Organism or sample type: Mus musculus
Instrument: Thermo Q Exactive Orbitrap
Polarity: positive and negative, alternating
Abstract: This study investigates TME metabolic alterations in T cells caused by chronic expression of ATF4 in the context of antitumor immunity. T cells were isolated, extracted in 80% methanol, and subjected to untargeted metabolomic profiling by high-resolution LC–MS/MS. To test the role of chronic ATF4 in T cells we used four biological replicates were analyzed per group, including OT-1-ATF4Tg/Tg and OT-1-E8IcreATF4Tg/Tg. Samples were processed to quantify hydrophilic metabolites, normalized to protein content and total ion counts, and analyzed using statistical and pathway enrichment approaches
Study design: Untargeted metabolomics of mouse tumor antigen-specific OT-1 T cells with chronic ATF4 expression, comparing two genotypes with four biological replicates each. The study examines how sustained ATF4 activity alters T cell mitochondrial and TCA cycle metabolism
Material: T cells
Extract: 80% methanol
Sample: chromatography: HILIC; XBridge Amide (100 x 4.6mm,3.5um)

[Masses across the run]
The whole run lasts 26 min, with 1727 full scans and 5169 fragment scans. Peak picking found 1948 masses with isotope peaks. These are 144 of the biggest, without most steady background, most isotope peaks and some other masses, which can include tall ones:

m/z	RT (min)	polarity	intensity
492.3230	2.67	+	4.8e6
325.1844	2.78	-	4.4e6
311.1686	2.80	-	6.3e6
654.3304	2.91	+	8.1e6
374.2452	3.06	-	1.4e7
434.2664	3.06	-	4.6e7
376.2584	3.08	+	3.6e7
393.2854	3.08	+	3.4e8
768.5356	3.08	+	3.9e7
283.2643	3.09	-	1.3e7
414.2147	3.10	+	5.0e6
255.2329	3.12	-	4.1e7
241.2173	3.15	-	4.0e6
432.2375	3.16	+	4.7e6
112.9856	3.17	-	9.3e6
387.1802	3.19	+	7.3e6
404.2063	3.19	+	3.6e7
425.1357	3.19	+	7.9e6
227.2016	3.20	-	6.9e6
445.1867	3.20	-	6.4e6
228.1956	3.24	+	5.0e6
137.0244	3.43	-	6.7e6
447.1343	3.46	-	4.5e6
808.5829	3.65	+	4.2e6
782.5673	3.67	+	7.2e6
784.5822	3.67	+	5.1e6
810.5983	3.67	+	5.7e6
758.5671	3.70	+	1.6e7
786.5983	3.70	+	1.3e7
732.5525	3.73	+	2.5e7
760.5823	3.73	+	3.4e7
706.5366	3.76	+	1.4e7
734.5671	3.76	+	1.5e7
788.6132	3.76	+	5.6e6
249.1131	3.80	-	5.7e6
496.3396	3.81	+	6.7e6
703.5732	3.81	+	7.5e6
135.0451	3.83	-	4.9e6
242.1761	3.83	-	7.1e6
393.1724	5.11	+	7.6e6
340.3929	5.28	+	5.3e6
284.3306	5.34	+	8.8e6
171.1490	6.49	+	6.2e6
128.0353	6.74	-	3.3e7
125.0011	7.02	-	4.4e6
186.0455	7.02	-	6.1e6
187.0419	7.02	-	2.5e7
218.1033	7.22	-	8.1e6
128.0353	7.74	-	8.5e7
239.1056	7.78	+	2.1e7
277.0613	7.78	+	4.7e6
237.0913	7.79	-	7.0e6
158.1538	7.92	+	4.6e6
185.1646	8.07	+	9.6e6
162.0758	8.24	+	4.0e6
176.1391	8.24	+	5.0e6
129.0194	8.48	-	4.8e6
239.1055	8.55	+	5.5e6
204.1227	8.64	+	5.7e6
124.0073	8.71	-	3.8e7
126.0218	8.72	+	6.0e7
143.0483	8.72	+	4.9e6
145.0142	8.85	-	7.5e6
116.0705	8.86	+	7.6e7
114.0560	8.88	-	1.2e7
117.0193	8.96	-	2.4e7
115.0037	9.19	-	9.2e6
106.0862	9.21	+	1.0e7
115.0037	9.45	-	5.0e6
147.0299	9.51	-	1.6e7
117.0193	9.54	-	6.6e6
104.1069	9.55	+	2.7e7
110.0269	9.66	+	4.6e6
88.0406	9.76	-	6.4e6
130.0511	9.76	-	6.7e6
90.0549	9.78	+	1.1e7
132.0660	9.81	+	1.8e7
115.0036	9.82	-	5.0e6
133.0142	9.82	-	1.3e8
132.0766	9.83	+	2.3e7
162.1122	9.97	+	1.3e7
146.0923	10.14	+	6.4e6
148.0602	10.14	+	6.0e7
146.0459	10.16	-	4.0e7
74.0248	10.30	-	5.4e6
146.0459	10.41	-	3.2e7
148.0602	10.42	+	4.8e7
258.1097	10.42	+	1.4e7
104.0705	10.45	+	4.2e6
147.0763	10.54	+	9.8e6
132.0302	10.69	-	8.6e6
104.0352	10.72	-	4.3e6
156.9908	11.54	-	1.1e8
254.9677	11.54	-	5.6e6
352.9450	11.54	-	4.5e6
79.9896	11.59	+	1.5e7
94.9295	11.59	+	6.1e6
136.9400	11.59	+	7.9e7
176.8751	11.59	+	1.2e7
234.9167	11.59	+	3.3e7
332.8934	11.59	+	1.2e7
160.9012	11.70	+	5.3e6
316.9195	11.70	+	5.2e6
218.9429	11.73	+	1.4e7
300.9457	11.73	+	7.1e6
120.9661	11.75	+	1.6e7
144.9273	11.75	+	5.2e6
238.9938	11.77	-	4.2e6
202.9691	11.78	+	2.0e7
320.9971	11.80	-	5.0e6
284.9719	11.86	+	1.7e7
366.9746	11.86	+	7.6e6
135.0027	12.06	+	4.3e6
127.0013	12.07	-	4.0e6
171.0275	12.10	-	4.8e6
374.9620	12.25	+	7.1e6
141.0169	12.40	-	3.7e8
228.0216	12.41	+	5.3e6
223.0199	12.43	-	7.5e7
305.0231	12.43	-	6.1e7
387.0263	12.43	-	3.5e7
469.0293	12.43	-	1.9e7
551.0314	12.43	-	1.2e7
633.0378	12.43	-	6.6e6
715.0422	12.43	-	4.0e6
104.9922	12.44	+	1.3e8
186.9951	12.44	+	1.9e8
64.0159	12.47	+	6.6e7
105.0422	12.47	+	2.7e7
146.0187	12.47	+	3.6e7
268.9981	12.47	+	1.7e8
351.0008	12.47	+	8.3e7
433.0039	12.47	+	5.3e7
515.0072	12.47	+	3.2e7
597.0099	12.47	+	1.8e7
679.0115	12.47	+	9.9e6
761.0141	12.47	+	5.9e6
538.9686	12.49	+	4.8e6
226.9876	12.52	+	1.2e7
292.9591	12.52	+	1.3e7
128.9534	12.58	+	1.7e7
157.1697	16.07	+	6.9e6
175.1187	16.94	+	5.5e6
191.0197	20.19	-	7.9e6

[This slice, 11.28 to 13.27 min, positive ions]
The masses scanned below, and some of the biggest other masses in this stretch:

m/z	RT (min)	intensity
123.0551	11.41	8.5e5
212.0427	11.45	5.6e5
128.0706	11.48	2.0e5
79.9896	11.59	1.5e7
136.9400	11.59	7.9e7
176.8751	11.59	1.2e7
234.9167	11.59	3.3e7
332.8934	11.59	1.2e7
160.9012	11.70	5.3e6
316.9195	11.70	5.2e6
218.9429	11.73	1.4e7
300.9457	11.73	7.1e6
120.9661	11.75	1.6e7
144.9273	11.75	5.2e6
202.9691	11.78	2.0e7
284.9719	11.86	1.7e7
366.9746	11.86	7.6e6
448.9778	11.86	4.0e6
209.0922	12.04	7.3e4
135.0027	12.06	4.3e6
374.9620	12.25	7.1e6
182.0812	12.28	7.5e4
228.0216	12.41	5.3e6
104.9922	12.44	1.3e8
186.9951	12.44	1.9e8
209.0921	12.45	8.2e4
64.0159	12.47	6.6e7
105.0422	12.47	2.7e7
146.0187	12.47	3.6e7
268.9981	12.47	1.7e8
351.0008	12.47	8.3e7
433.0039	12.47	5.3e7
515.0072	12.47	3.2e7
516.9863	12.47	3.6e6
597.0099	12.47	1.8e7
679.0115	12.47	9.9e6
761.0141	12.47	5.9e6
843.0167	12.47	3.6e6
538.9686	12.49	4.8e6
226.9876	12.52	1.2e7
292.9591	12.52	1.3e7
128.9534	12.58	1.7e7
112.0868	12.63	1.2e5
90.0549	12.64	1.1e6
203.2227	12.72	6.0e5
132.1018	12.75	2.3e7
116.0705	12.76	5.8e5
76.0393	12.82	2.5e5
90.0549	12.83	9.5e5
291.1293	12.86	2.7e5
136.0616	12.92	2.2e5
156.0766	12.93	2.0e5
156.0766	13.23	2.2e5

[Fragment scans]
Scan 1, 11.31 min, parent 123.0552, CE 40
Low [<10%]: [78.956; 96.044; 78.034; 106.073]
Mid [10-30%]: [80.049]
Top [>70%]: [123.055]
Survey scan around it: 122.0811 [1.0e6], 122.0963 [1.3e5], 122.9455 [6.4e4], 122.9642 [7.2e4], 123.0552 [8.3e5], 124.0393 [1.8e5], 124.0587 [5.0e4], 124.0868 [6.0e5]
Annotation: C6H7N2O+; most likely C6H6N2O as [M+H]+. No structure assigned.
Ranked candidates for C6H6N2O [M+H]+: Nicotinamide, NC(=O)c1cccnc1 (0.48); Isonicotinamide, NC(=O)c1ccncc1 (0.20); other (0.32)
Peak formulas, by exact mass: 78.034 = C5H4N+ loss of CH3NO; 80.049 = C5H6N+ loss of HNCO; 96.044 = C5H6NO+ loss of HCN; 123.055 = precursor

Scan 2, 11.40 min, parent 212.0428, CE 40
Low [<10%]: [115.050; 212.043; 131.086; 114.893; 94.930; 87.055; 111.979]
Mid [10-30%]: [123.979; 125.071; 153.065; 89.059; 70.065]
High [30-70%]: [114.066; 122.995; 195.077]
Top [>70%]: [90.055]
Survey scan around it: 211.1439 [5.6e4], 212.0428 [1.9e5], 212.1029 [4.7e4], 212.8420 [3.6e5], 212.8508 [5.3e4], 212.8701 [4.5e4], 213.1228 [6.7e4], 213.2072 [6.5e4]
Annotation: Formula C4H10N3O5P, ion [M+H]+. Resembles Phosphocreatine (CN(CC(=O)O)C(=N)NP(=O)(O)O) but not peak for peak; possibly an isomer. (Organic acids and derivatives > Carboxylic acids and derivatives).
Peak formulas, by exact mass: 87.055 = C3H7N2O+; 90.055 = C3H8NO2+; 114.066 = C4H8N3O+ loss of H3PO4; 115.050 = C4H7N2O2+ loss of H4NO3P; 123.979 = CH3NO4P+ loss of C3H8N2O; 212.043 = precursor

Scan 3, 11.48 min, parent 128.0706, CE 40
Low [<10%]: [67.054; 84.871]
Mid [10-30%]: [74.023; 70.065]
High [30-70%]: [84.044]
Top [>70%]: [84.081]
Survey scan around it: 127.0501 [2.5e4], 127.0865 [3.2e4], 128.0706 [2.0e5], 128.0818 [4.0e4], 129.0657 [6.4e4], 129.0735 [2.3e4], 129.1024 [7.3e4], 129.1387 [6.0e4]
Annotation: Ion formula probably C6H10NO2+.
Peak formulas, by exact mass: 67.054 = C5H7+ loss of CH3NO2; 70.065 = C4H8N+ loss of C2H2O2; 74.023 = C2H4NO2+ loss of C4H6; 84.044 = C4H6NO+ loss of C2H4O; 84.081 = C5H10N+ loss of CO2

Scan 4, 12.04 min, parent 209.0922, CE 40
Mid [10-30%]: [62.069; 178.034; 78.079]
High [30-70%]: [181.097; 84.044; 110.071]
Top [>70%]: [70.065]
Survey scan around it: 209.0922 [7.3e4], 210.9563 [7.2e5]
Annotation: Composition C10H13N2O3+; not identified further. Likely class: Carboxylic acids and derivatives.
Ranked candidates: 1,7-diazatricyclo[7.3.0.03,7]dodecane-2,6,8-trione, O=C1C2CCC(=O)N2C(=O)C2CCCN12 as [M+H]+ (0.21); Cyclo(Pro-Glu), O=C(O)CCC1NC(=O)C2CCCN2C1=O as [M+H-H2O]+ (0.10); PyroGlu-Pro, O=C1CCC(C(=O)N2CCCC2C(=O)O)N1 as [M+H-H2O]+ (0.06); other (0.63)
Peak formulas, by exact mass: 70.065 = C4H8N+; 84.044 = C4H6NO+; 181.097 = C9H13N2O2+ loss of CO

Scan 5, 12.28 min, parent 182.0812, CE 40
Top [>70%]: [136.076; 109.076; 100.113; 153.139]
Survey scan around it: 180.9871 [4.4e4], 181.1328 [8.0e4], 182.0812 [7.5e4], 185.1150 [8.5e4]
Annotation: Ion formula probably C9H12NO3+.

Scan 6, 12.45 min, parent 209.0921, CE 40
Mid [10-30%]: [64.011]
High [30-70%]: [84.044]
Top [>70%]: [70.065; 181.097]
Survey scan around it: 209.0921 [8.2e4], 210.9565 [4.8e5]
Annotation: Ion formula probably C10H13N2O3+.
Ranked candidates for C10H14N2O4 [M+H-H2O]+: PyroGlu-Pro, O=C1CCC(C(=O)N2CCCC2C(=O)O)N1 (0.14); other (0.86)
Peak formulas, by exact mass: 70.065 = C4H8N+; 84.044 = C4H6NO+; 181.097 = C9H13N2O2+ loss of CO

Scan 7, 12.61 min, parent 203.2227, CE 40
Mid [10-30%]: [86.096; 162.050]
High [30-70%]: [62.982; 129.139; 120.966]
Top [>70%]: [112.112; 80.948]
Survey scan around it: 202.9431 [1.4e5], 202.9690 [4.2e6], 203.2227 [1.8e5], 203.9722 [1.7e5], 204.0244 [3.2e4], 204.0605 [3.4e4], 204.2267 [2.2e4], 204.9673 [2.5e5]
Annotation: Composition C10H27N4+; not identified further. Much of the strong signal is not assigned to this ion. The spectrum may be mixed.

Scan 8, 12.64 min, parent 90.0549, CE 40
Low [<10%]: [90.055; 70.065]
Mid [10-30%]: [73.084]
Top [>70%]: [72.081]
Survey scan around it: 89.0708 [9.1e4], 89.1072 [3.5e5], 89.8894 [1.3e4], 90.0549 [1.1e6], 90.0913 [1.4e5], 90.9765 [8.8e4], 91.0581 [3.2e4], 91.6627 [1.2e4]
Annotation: Composition C3H8NO2+; not identified further. Much of the strong signal is not assigned to this ion.

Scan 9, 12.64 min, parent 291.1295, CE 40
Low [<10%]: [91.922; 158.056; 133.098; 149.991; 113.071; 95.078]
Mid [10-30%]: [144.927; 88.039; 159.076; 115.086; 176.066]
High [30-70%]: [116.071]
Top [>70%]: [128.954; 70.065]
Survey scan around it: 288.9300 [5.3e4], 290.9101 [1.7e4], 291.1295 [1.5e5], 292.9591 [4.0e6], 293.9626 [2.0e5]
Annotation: Tentatively Argininosuccinic acid, N=C(NCCCC(N)C(=O)O)NC(CC(=O)O)C(=O)O (C10H18N4O6, [M+H]+). Likely class: Carboxylic acids and derivatives.
Ranked candidates for C10H18N4O6 [M+H]+: Argininosuccinic acid, N=C(NCCCC(N)C(=O)O)NC(CC(=O)O)C(=O)O (0.53); other (0.47)
Peak formulas, by exact mass: 70.065 = C4H8N+; 88.039 = C3H6NO2+; 113.071 = C5H9N2O+; 115.086 = C5H11N2O+; 116.071 = C5H10NO2+; 133.098 = C5H13N2O2+; 158.056 = C5H8N3O3+; 159.076 = C6H11N2O3+; 176.066 = C5H10N3O4+

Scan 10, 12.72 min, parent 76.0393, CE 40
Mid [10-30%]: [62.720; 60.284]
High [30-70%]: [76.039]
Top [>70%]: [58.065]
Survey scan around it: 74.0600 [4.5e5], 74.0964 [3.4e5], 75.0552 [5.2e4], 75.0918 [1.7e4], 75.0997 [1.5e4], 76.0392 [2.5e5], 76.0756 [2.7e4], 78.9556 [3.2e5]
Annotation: Composition C2H6NO2+; not identified further. This scan alone may not settle the call. Much of the strong signal is not assigned to this ion.

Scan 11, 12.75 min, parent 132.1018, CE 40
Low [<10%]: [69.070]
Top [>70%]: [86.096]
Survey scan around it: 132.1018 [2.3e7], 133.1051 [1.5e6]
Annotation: C6H14NO2+; most likely C6H13NO2 as [M+H]+. No structure assigned. Likely class: Carboxylic acids and derivatives.
Ranked candidates for C6H13NO2 [M+H]+: Leucine, CC(C)CC(N)C(=O)O (0.36); Isoleucine, CCC(C)C(N)C(=O)O (0.08); Norleucine, CCCCC(N)C(=O)O (0.04); other (0.52)
Peak formulas, by exact mass: 69.070 = C5H9+ loss of CH5NO2; 86.096 = C5H12N+ loss of CH2O2

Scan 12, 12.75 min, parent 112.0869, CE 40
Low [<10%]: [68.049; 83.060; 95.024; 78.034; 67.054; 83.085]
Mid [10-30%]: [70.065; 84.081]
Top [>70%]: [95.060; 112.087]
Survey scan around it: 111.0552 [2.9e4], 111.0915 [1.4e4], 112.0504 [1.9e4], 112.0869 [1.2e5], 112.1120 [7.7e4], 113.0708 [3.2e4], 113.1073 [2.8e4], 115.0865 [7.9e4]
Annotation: Composition C5H10N3+; not identified further.
Peak formulas, by exact mass: 68.049 = C4H6N+ loss of CH4N2; 70.065 = C4H8N+ loss of CH2N2; 83.060 = C4H7N2+ loss of CH3N; 95.060 = C5H7N2+ loss of NH3; 112.087 = precursor

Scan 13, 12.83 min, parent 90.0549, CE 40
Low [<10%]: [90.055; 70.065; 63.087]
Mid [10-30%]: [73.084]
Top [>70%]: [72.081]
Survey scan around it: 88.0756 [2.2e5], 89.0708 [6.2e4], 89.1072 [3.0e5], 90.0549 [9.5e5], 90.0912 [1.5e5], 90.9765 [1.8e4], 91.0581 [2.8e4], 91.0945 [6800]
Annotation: Composition C3H8NO2+; not identified further. Much of the strong signal is not assigned to this ion.

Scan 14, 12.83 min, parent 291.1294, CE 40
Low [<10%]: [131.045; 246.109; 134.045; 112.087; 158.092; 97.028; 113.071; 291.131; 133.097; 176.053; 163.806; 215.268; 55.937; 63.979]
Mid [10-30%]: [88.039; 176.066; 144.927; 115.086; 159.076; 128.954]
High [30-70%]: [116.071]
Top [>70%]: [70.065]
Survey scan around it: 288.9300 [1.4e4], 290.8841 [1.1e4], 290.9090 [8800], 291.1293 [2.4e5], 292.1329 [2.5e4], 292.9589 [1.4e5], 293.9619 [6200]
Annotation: Formula C10H18N4O6, ion [M+H]+. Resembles Argininosuccinic acid (N=C(NCCCC(N)C(=O)O)NC(CC(=O)O)C(=O)O) but not peak for peak; possibly an isomer.
Peak formulas, by exact mass: 70.065 = C4H8N+; 88.039 = C3H6NO2+; 112.087 = C5H10N3+; 113.071 = C5H9N2O+; 115.086 = C5H11N2O+; 116.071 = C5H10NO2+; 131.045 = C4H7N2O3+; 133.097 = C5H13N2O2+; 134.045 = C4H8NO4+; 159.076 = C6H11N2O3+; 176.066 = C5H10N3O4+; 246.109 = C9H16N3O5+ loss of CH3NO; 291.131 = precursor

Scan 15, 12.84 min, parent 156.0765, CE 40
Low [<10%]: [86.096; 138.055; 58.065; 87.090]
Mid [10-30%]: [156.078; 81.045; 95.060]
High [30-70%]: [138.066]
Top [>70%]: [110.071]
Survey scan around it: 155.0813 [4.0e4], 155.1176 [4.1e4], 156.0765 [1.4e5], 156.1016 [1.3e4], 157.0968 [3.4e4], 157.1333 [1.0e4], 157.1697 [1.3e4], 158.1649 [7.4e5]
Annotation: Tentatively histidine, NC(Cc1c[nH]cn1)C(=O)O (C6H9N3O2, [M+H]+).
Ranked candidates for C6H9N3O2 [M+H]+: histidine, NC(Cc1c[nH]cn1)C(=O)O (0.67); other (0.33)
Peak formulas, by exact mass: 58.065 = C3H8N+ loss of C3H2N2O2; 81.045 = C4H5N2+ loss of C2H5NO2; 95.060 = C5H7N2+ loss of CH3NO2; 110.071 = C5H8N3+ loss of CH2O2; 138.066 = C6H8N3O+ loss of H2O; 156.078 = precursor

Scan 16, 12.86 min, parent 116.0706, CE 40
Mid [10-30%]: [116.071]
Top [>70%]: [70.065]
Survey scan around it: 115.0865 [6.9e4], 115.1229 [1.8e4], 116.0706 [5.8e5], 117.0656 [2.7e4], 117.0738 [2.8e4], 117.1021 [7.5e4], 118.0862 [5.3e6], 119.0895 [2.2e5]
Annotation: [M+H]+ of C5H9NO2, probably Proline, O=C(O)C1CCCN1. Likely class: Carboxylic acids and derivatives. This scan alone may not settle the call.
Ranked candidates for C5H9NO2 [M+H]+: Proline, O=C(O)C1CCCN1 (0.86); other (0.14)
Peak formulas, by exact mass: 70.065 = C4H8N+ pyrrolinium (proline/pyrrolidine immonium); 116.071 = precursor

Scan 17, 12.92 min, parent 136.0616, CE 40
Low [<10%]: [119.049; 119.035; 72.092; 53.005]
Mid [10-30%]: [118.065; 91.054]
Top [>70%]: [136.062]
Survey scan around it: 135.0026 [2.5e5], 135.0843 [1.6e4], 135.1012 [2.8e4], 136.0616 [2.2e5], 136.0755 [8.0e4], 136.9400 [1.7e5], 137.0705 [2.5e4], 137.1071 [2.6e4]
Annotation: Composition C5H6N5+; not identified further.

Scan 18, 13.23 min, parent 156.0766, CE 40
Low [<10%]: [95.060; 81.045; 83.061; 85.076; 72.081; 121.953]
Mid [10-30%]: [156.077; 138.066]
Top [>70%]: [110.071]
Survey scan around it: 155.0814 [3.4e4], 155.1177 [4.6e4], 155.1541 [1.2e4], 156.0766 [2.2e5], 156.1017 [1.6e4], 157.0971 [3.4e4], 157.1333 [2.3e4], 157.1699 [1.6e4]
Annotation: C6H9N3O2, seen as [M+H]+; assigned to histidine, NC(Cc1c[nH]cn1)C(=O)O. Likely class: Carboxylic acids and derivatives.
Ranked candidates for C6H9N3O2 [M+H]+: histidine, NC(Cc1c[nH]cn1)C(=O)O (0.90); other (0.10)
Peak formulas, by exact mass: 81.045 = C4H5N2+ from *Cc1c[nH]cn1; 83.061 = C4H7N2+ from *Cc1c[nH]cn1; 95.060 = C5H7N2+ loss of CH3NO2; 110.071 = C5H8N3+ histidine immonium; 138.066 = C6H8N3O+ loss of H2O; 156.077 = precursor

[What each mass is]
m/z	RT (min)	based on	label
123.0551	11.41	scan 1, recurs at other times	probably C6H6N2O [M+H]+ (perhaps background, or a peak's tail)
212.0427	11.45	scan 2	tentatively Phosphocreatine or an isomer, C4H10N3O5P [M+H]+
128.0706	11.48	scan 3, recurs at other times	tentatively C6H10NO2+ (perhaps background, or a peak's tail)
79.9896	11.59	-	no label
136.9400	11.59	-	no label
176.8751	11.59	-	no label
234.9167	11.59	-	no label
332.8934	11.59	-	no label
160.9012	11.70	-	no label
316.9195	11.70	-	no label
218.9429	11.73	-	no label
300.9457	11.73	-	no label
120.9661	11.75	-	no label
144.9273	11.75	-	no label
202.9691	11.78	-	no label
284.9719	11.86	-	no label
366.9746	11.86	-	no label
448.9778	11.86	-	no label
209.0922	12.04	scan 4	C10H13N2O3+
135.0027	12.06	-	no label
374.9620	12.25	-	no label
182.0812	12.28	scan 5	tentatively C9H12NO3+
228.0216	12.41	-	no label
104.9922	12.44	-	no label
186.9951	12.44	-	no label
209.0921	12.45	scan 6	tentatively C10H13N2O3+
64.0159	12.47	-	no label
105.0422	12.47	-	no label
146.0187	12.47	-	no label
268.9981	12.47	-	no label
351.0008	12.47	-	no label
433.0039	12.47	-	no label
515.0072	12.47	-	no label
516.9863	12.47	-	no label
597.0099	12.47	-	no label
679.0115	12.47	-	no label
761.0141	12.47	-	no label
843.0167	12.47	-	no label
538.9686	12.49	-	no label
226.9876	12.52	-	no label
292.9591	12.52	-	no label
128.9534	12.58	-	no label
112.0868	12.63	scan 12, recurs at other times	C5H10N3+ (perhaps background, or a peak's tail)
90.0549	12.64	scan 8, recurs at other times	probably C3H8NO2+ (the spectrum may be mixed) (perhaps background, or a peak's tail)
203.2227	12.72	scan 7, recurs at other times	probably C10H27N4+ (the spectrum may be mixed) (perhaps background, or a peak's tail)
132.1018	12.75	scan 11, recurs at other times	probably C6H13NO2 [M+H]+ (perhaps background, or a peak's tail)
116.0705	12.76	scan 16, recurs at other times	likely Proline, C5H9NO2 [M+H]+ (perhaps background, or a peak's tail)
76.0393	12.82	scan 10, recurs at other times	probably C2H6NO2+ (the spectrum may be mixed) (perhaps background, or a peak's tail)
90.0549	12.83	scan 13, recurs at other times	probably C3H8NO2+ (the spectrum may be mixed) (perhaps background, or a peak's tail)
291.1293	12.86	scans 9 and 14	tentatively Argininosuccinic acid, C10H18N4O6 [M+H]+
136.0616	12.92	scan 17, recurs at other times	probably C5H6N5+ (perhaps background, or a peak's tail)
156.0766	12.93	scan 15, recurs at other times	tentatively histidine, C6H9N3O2 [M+H]+ (perhaps background, or a peak's tail)
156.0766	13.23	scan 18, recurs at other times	histidine, C6H9N3O2 [M+H]+ (perhaps background, or a peak's tail)